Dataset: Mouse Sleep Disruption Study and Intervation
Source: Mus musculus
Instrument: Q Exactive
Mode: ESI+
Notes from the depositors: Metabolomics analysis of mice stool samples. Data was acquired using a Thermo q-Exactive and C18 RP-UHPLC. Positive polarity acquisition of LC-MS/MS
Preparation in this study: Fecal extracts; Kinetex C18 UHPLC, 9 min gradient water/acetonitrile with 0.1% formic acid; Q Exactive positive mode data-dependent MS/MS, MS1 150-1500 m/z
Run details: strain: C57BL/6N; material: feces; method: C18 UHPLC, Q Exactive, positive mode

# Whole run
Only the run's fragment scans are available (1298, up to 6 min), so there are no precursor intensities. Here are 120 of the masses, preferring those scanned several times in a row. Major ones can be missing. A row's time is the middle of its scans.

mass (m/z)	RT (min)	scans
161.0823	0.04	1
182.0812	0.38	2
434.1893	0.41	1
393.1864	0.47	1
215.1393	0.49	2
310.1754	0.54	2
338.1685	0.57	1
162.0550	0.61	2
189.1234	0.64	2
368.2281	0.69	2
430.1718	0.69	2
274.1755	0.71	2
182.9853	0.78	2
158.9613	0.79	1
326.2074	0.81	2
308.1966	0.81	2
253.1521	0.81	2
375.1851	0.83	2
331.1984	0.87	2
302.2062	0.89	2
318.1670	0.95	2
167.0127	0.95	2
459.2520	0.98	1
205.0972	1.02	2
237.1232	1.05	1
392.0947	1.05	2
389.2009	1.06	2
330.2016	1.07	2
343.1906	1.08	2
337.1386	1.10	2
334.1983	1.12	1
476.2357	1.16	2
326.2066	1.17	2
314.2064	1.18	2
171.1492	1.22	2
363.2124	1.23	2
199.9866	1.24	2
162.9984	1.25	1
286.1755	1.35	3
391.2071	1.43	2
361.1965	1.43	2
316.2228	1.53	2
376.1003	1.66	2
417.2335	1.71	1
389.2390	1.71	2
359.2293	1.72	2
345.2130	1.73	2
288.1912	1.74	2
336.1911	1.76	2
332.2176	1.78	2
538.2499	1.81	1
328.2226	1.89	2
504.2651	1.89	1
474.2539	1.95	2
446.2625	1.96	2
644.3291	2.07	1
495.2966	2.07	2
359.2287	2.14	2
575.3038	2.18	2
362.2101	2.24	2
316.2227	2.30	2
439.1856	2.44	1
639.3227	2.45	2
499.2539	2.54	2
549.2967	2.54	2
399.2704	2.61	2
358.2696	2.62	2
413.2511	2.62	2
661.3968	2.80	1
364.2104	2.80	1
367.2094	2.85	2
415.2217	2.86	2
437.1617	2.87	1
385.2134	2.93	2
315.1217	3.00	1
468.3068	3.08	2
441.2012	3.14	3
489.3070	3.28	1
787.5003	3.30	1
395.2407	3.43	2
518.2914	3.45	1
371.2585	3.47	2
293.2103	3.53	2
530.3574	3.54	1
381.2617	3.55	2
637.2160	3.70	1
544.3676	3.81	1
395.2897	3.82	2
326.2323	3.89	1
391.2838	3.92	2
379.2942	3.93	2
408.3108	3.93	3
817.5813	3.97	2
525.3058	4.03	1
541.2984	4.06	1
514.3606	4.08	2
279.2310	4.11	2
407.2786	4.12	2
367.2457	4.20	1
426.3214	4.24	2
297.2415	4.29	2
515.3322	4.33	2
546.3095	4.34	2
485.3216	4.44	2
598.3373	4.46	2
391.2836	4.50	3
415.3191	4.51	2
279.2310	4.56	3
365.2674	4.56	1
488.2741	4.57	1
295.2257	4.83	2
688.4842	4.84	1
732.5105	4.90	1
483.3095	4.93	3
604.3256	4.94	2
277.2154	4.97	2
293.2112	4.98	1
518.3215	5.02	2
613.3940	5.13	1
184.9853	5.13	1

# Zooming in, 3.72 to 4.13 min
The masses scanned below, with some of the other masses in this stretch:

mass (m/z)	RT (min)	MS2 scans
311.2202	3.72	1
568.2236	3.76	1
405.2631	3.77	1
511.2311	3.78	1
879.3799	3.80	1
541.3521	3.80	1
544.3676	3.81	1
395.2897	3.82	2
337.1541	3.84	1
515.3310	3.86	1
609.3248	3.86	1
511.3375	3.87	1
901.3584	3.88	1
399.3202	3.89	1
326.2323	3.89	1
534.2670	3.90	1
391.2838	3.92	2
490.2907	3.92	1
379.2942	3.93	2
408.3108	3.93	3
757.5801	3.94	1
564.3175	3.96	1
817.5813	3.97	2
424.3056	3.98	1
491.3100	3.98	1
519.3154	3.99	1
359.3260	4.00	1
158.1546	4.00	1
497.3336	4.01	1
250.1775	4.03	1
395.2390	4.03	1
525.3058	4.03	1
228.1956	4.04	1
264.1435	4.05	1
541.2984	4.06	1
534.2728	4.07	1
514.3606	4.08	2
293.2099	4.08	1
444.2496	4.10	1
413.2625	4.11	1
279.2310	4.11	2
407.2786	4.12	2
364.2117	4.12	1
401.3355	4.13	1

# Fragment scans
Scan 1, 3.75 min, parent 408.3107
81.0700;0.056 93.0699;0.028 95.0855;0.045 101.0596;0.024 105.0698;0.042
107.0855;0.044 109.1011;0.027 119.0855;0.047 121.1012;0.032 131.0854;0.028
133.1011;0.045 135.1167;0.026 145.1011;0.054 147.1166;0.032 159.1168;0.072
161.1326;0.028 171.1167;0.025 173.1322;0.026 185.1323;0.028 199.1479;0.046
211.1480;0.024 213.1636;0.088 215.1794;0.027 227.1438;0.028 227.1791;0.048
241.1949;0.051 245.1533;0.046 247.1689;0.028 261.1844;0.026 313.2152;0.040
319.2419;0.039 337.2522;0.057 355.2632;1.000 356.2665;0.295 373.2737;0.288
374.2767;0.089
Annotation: Tentatively 7alpha-hydroxy-3-oxo-5beta-cholan-24-oate, CC(CCC(=O)O)C1CCC2C3C(O)CC4CC(=O)CCC4(C)C3CCC12C or a related isomer (C24H38O4, [M+NH4]+). Estimated probability 0.69. Class: Steroids and steroid derivatives.
Peaks: 373.2737 C24H37O3+ | 355.2632 C24H35O2+ | 337.2522 C24H33O+ | 213.1636 C16H21+ | 199.1479 C15H19+ | 159.1168 C12H15+ | 145.1011 C11H13+ | 133.1011 C10H13+ | 119.0855 C9H11+ | 107.0855 C8H11+ | 105.0698 C8H9+ | 95.0855 C7H11+ | 81.0700 C6H9+

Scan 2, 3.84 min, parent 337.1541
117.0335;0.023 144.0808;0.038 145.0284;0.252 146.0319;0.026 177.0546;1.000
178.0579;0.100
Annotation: [M+H]+ of C20H20N2O3, probably COc1cc(C=CC(=O)NCCc2c[nH]c3ccccc23)ccc1O. Estimated probability 0.76.
Peaks: 177.0546 C10H9O3+ feruloyl acylium | 145.0284 C9H5O2+
Structure candidates for C20H20N2O3 [M+H]+, most likely first: COc1cc(C=CC(=O)NCCc2c[nH]c3ccccc23)ccc1O: 0.76 | something else: 0.24

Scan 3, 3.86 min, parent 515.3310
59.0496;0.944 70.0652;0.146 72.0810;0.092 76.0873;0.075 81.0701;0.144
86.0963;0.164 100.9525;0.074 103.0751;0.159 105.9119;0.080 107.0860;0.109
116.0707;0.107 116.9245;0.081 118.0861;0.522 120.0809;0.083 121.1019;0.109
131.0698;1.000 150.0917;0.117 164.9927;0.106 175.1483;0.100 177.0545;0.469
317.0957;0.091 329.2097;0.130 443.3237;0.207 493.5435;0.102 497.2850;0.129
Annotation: Small ions: 150.0917 C9H12NO+, 121.1019 C9H13+, 120.0809 C8H10N+, 118.0861 C5H12NO2+, 116.0707 C5H10NO2+, 107.0860 C8H11+, 86.0963 C5H12N+, 81.0701 C6H9+, 76.0873 C2H10N3+, 72.0810 C4H10N+, 70.0652 C4H8N+, 59.0496 C3H7O+. Candidate ion formulas, none certain: C26H47N2O8+ 0.13. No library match.

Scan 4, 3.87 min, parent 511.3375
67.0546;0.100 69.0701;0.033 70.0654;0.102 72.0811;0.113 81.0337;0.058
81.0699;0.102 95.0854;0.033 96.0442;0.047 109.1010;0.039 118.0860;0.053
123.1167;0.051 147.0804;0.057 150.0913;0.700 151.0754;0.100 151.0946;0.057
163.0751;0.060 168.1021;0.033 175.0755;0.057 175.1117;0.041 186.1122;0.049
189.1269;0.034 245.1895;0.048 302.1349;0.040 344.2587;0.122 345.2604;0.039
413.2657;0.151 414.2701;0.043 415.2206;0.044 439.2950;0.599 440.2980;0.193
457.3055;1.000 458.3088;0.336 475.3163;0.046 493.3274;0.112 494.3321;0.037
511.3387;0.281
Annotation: Likely formula C27H46N2O7 ([M+H]+, ion C27H47N2O7+). A better scan would help confirm this. Estimated probability 0.73.
Peaks: 511.3387 C27H47N2O7+ (precursor) | 493.3274 C27H45N2O6+ | 475.3163 C27H43N2O5+ | 457.3055 C27H41N2O4+ | 439.2950 C27H39N2O3+ | 344.2587 C22H34NO2+ | 245.1895 C17H25O+ | 186.1122 C9H16NO3+ | 175.1117 C12H15O+ | 175.0755 C11H11O2+ | 163.0751 C10H11O2+ | 151.0754 C9H11O2+ | 150.0913 C9H12NO+ | 147.0804 C10H11O+ | 123.1167 C9H15+ | 118.0860 C5H12NO2+ | 96.0442 C5H6NO+ | 81.0699 C6H9+ | 81.0337 C5H5O+ | 72.0811 C4H10N+ | 70.0654 C4H8N+ | 67.0546 C5H7+

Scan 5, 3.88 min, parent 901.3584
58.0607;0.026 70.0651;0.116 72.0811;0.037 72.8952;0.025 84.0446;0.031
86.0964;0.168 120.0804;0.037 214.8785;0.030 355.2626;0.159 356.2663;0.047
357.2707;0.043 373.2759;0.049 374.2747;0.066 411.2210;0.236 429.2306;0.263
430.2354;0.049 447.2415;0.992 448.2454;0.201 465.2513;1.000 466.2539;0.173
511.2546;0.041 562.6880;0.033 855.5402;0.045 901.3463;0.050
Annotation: Ion formula probably C48H54N4NaO12+. Another ion of the same compound would help confirm this. Estimated probability 0.71.
Peaks: 357.2707 C17H38N2NaO4+ | 86.0964 C5H12N+ | 70.0651 C4H8N+

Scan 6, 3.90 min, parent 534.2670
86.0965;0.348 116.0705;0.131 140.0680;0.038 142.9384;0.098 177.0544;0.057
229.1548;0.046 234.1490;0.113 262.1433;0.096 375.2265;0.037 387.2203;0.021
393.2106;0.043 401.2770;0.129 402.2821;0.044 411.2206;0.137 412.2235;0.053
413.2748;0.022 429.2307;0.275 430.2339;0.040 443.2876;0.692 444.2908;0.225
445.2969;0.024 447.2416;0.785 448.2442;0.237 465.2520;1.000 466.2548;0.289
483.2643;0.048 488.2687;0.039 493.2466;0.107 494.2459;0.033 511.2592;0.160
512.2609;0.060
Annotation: Small ions: 116.0705 C5H10NO2+, 86.0965 C5H12N+. No confident formula. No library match.

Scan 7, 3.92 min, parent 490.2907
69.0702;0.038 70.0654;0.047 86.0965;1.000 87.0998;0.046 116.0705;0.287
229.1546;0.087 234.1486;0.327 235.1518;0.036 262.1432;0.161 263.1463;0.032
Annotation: Ion formula probably C26H40N3O6+. Estimated probability 0.86. Class: Carboxylic acids and derivatives.
Peaks: 262.1432 C15H20NO3+ | 234.1486 C14H20NO2+ | 229.1546 C11H21N2O3+ | 116.0705 C5H10NO2+ | 86.0965 C5H12N+ | 70.0654 C4H8N+

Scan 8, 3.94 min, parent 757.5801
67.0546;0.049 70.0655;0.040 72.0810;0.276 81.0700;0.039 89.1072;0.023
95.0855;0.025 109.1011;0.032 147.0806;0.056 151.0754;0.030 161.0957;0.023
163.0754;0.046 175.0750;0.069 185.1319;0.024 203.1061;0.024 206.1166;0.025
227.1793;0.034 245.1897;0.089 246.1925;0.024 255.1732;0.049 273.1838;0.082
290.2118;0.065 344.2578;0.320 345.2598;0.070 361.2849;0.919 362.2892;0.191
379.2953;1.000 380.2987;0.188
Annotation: Ion formula probably C44H77N4O6+. Estimated probability 0.58.
Peaks: 379.2953 C22H39N2O3+ | 361.2849 C22H37N2O2+ | 344.2578 C22H34NO2+ | 290.2118 C18H28NO2+ | 273.1838 C18H25O2+ | 255.1732 C18H23O+ | 245.1897 C17H25O+ | 175.0750 C11H11O2+ | 163.0754 C10H11O2+ | 147.0806 C10H11O+ | 72.0810 C4H10N+ | 67.0546 C5H7+

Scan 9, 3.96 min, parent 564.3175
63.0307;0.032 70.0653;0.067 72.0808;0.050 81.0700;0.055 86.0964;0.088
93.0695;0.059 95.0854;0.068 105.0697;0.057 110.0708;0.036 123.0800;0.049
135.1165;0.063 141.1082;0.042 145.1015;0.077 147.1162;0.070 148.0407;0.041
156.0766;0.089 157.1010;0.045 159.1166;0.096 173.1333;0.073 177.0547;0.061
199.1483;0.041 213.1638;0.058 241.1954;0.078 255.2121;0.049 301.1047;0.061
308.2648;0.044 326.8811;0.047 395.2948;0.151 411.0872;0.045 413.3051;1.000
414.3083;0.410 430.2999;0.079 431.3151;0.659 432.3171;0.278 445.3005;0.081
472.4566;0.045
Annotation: Likely formula C27H46O9S ([M+NH4]+, ion C27H50NO9S+).

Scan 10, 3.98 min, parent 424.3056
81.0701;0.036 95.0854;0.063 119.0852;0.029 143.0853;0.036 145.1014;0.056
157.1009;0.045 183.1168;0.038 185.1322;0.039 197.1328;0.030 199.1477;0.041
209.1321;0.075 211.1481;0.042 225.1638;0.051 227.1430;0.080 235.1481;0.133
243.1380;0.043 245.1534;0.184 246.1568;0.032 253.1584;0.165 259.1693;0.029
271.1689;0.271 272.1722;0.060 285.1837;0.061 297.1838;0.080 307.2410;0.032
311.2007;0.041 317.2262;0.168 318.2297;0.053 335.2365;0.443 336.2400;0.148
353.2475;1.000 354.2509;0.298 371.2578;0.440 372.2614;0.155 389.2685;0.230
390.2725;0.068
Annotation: [M+NH4]+ of C24H38O5; best candidate, uncertain: 7-Ketodeoxycholic acid, CC(CCC(=O)O)C1CCC2C3C(=O)CC4CC(O)CCC4(C)C3CC(O)C12C. Estimated probability 0.67. Class: Steroids and steroid derivatives.
Peaks: 389.2685 C24H37O4+ | 371.2578 C24H35O3+ | 353.2475 C24H33O2+ | 335.2365 C24H31O+ | 311.2007 C21H27O2+ | 227.1430 C16H19O+ | 225.1638 C17H21+ | 211.1481 C16H19+ | 209.1321 C16H17+ | 199.1477 C15H19+ | 157.1009 C12H13+ | 145.1014 C11H13+ | 95.0854 C7H11+
Structure candidates for C24H38O5 [M+NH4]+, most likely first: 7-Ketodeoxycholic acid, CC(CCC(=O)O)C1CCC2C3C(=O)CC4CC(O)CCC4(C)C3CC(O)C12C: 0.67 | something else: 0.33

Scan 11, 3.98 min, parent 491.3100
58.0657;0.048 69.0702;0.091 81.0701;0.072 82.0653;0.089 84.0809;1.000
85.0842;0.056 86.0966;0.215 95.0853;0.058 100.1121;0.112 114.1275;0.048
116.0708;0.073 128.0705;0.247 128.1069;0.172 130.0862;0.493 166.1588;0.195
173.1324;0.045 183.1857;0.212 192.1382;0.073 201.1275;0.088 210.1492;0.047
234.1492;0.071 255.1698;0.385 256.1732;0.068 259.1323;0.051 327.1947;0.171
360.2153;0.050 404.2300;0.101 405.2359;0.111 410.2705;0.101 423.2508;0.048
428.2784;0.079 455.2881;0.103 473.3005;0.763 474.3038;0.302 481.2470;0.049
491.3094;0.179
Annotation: Ion formula probably C27H43N2O6+. Estimated probability 0.77.
Peaks: 491.3094 C27H43N2O6+ (precursor) | 473.3005 C27H41N2O5+ | 455.2881 C27H39N2O4+ | 428.2784 C26H38NO4+ | 410.2705 C26H36NO3+ | 405.2359 C22H33N2O5+ | 404.2300 C22H32N2O5+• | 360.2153 C21H30NO4+ | 327.1947 C21H27O3+ | 259.1323 C16H19O3+ | 255.1698 C13H23N2O3+ | 234.1492 C14H20NO2+ | 210.1492 C12H20NO2+ | 201.1275 C14H17O+ | 192.1382 C12H18NO+ | 183.1857 C11H23N2+ | 173.1324 C13H17+ | 166.1588 C11H20N+ | 130.0862 C6H12NO2+ | 128.1069 C7H14NO+ | 128.0705 C6H10NO2+ | 116.0708 C5H10NO2+ | 114.1275 C7H16N+ | 100.1121 C6H14N+ | 95.0853 C7H11+ | 86.0966 C5H12N+ | 84.0809 C5H10N+ | 82.0653 C5H8N+ | 81.0701 C6H9+ | 69.0702 C5H9+ | 58.0657 C3H8N+

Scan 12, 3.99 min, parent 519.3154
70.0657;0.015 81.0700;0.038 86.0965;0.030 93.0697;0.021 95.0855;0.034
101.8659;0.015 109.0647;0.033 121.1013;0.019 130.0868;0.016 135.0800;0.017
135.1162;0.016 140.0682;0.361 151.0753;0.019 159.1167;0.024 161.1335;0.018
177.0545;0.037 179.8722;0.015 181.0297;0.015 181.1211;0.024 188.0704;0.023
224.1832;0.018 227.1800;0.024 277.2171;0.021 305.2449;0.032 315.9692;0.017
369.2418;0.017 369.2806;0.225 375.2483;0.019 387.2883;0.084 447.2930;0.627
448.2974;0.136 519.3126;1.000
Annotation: Ion formula C24H48NaO10+; adduct and structure open. Another ion of the same compound would help confirm this.

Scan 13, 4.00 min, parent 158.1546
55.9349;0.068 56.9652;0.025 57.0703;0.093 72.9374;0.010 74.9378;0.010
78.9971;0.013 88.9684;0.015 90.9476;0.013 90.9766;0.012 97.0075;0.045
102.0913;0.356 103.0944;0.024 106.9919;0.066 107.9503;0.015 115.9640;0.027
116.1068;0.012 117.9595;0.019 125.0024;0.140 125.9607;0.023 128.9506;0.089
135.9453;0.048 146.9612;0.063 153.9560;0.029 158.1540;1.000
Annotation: Likely formula C9H19NO ([M+H]+, ion C9H20NO+).

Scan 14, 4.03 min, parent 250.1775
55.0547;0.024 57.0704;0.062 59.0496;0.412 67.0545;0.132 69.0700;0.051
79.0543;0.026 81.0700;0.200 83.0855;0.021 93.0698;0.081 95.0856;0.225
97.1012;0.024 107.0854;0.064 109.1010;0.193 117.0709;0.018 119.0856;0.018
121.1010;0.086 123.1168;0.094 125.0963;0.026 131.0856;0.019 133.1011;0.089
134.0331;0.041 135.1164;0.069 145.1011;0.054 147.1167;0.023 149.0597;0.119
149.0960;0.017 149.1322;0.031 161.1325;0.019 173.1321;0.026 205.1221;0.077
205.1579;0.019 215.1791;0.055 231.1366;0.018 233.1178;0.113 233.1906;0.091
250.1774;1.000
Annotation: Likely formula C13H25NO2 ([M+Na]+, ion C13H25NNaO2+). Another ion of the same compound would help confirm this. Estimated probability 0.79.
Peaks: 250.1774 C13H25NNaO2+ (precursor) | 173.1321 C13H17+ | 161.1325 C12H17+ | 149.1322 C11H17+ | 149.0960 C10H13O+ | 147.1167 C11H15+ | 145.1011 C11H13+ | 135.1164 C10H15+ | 133.1011 C10H13+ | 131.0856 C10H11+ | 125.0963 C8H13O+ | 123.1168 C9H15+ | 121.1010 C9H13+ | 119.0856 C9H11+ | 117.0709 C9H9+ | 109.1010 C8H13+ | 107.0854 C8H11+ | 97.1012 C7H13+ | 95.0856 C7H11+ | 93.0698 C7H9+ | 83.0855 C6H11+ | 81.0700 C6H9+ | 79.0543 C6H7+ | 69.0700 C5H9+ | 67.0545 C5H7+ | 59.0496 C3H7O+ | 57.0704 C4H9+ | 55.0547 C4H7+

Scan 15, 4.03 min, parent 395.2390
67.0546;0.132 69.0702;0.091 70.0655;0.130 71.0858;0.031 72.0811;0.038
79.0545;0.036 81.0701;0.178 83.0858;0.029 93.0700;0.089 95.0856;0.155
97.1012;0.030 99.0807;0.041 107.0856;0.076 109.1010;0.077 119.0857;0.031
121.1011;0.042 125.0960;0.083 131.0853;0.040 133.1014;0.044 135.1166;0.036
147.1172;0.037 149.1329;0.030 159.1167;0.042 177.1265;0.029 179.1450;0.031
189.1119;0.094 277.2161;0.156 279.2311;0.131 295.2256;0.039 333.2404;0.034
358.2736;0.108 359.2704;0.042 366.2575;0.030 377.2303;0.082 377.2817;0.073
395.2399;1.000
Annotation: Neutral losses: H2O to 377.2303. Small ions: 159.1167 C12H15+, 149.1329 C11H17+, 147.1172 C11H15+, 135.1166 C10H15+, 133.1014 C10H13+, 131.0853 C10H11+, 121.1011 C9H13+, 119.0857 C9H11+, 109.1010 C8H13+, 107.0856 C8H11+, 97.1012 C7H13+, 95.0856 C7H11+, 93.0700 C7H9+, 83.0858 C6H11+, 81.0701 C6H9+, 79.0545 C6H7+, 72.0811 C4H10N+, 71.0858 C5H11+, 70.0655 C4H8N+, 69.0702 C5H9+, 67.0546 C5H7+. No confident formula. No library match.

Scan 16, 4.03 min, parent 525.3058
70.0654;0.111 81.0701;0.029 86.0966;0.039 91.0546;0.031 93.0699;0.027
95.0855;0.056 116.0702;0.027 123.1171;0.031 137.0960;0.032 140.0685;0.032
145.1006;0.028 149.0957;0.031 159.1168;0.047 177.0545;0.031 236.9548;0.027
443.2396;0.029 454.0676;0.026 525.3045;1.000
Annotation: Small ions: 159.1168 C12H15+, 145.1006 C11H13+, 123.1171 C9H15+, 116.0702 C5H10NO2+, 95.0855 C7H11+, 93.0699 C7H9+, 91.0546 C7H7+, 86.0966 C5H12N+, 81.0701 C6H9+, 70.0654 C4H8N+. No confident formula. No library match.

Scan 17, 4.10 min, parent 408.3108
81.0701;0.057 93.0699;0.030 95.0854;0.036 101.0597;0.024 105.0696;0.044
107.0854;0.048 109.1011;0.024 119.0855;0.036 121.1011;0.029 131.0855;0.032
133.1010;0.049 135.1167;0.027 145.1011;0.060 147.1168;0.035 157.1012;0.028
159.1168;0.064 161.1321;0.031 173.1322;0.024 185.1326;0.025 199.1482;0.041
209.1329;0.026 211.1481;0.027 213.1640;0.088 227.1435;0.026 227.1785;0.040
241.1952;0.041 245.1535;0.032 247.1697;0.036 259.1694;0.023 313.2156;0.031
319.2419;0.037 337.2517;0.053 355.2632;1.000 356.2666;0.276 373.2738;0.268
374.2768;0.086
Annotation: Tentatively 7alpha-hydroxy-3-oxo-5beta-cholan-24-oate, CC(CCC(=O)O)C1CCC2C3C(O)CC4CC(=O)CCC4(C)C3CCC12C or a related isomer (C24H38O4, [M+NH4]+). Estimated probability 0.69. Class: Steroids and steroid derivatives.
Peaks: 373.2738 C24H37O3+ | 355.2632 C24H35O2+ | 337.2517 C24H33O+ | 213.1640 C16H21+ | 199.1482 C15H19+ | 159.1168 C12H15+ | 145.1011 C11H13+ | 133.1010 C10H13+ | 107.0854 C8H11+ | 105.0696 C8H9+ | 81.0701 C6H9+

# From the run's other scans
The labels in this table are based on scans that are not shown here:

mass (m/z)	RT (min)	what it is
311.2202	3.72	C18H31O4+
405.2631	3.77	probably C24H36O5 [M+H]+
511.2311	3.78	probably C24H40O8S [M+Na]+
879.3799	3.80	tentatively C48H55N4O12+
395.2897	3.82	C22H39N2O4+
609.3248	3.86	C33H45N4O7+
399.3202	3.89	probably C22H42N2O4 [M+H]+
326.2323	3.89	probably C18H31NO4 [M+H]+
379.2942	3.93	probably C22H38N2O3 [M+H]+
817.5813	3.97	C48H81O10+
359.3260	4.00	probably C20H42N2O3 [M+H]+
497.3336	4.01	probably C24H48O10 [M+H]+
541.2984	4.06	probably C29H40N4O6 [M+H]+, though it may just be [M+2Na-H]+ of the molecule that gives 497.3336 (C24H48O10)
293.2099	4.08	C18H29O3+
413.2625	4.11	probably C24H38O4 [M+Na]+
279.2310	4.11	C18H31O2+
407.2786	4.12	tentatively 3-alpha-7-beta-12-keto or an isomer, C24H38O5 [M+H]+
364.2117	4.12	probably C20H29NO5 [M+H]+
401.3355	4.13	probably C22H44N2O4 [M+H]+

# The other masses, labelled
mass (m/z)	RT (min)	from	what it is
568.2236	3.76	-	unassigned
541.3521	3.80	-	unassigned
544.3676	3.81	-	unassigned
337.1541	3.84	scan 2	likely COc1cc(C=CC(=O)NCCc2c[nH]c3ccccc23)ccc1O, C20H20N2O3 [M+H]+
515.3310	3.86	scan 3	unassigned
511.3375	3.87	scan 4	probably C27H46N2O7 [M+H]+
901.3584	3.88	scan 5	tentatively C48H54N4NaO12+
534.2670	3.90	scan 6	unassigned
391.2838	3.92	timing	probably [M+H]+ of the molecule that gives 408.3108 (tentatively 7alpha-hydroxy-3-oxo-5beta-cholan-24-oate or an isomer)
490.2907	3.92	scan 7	tentatively C26H40N3O6+
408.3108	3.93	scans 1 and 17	tentatively 7alpha-hydroxy-3-oxo-5beta-cholan-24-oate or an isomer, C24H38O4 [M+NH4]+
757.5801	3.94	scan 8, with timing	probably [2M+H]+ of the molecule that gives 379.2942 (C22H38N2O3)
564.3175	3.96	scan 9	probably C27H46O9S [M+NH4]+
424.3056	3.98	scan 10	tentatively 7-Ketodeoxycholic acid, C24H38O5 [M+NH4]+
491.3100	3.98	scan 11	tentatively C27H43N2O6+
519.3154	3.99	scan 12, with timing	probably [M+Na]+ of the molecule that gives 497.3336 (C24H48O10)
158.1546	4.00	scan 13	probably C9H19NO [M+H]+
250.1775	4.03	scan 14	probably C13H25NO2 [M+Na]+
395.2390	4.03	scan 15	unassigned
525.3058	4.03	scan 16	unassigned
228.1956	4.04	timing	probably [M+H]+ of the molecule that gives 250.1775 (C13H25NO2)
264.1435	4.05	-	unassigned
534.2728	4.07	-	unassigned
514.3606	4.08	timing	probably [M+NH4]+ of the molecule that gives 497.3336 (C24H48O10)
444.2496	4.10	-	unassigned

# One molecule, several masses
- At 3.93 min, 2 masses probably come from one molecule, C22H38N2O3: 379.2942 [M+H]+ and 757.5801 [2M+H]+.
- At 3.93 min, 2 masses probably come from one molecule, tentatively 7alpha-hydroxy-3-oxo-5beta-cholan-24-oate or an isomer (C24H38O4): 408.3108 [M+NH4]+ and 391.2838 [M+H]+.
- At 4.01 min, 3 masses probably come from one molecule, C24H48O10: 497.3336 [M+H]+, 519.3154 [M+Na]+ and 514.3606 [M+NH4]+.
- At 4.03 min, 2 masses probably come from one molecule, C13H25NO2: 250.1775 [M+Na]+ and 228.1956 [M+H]+.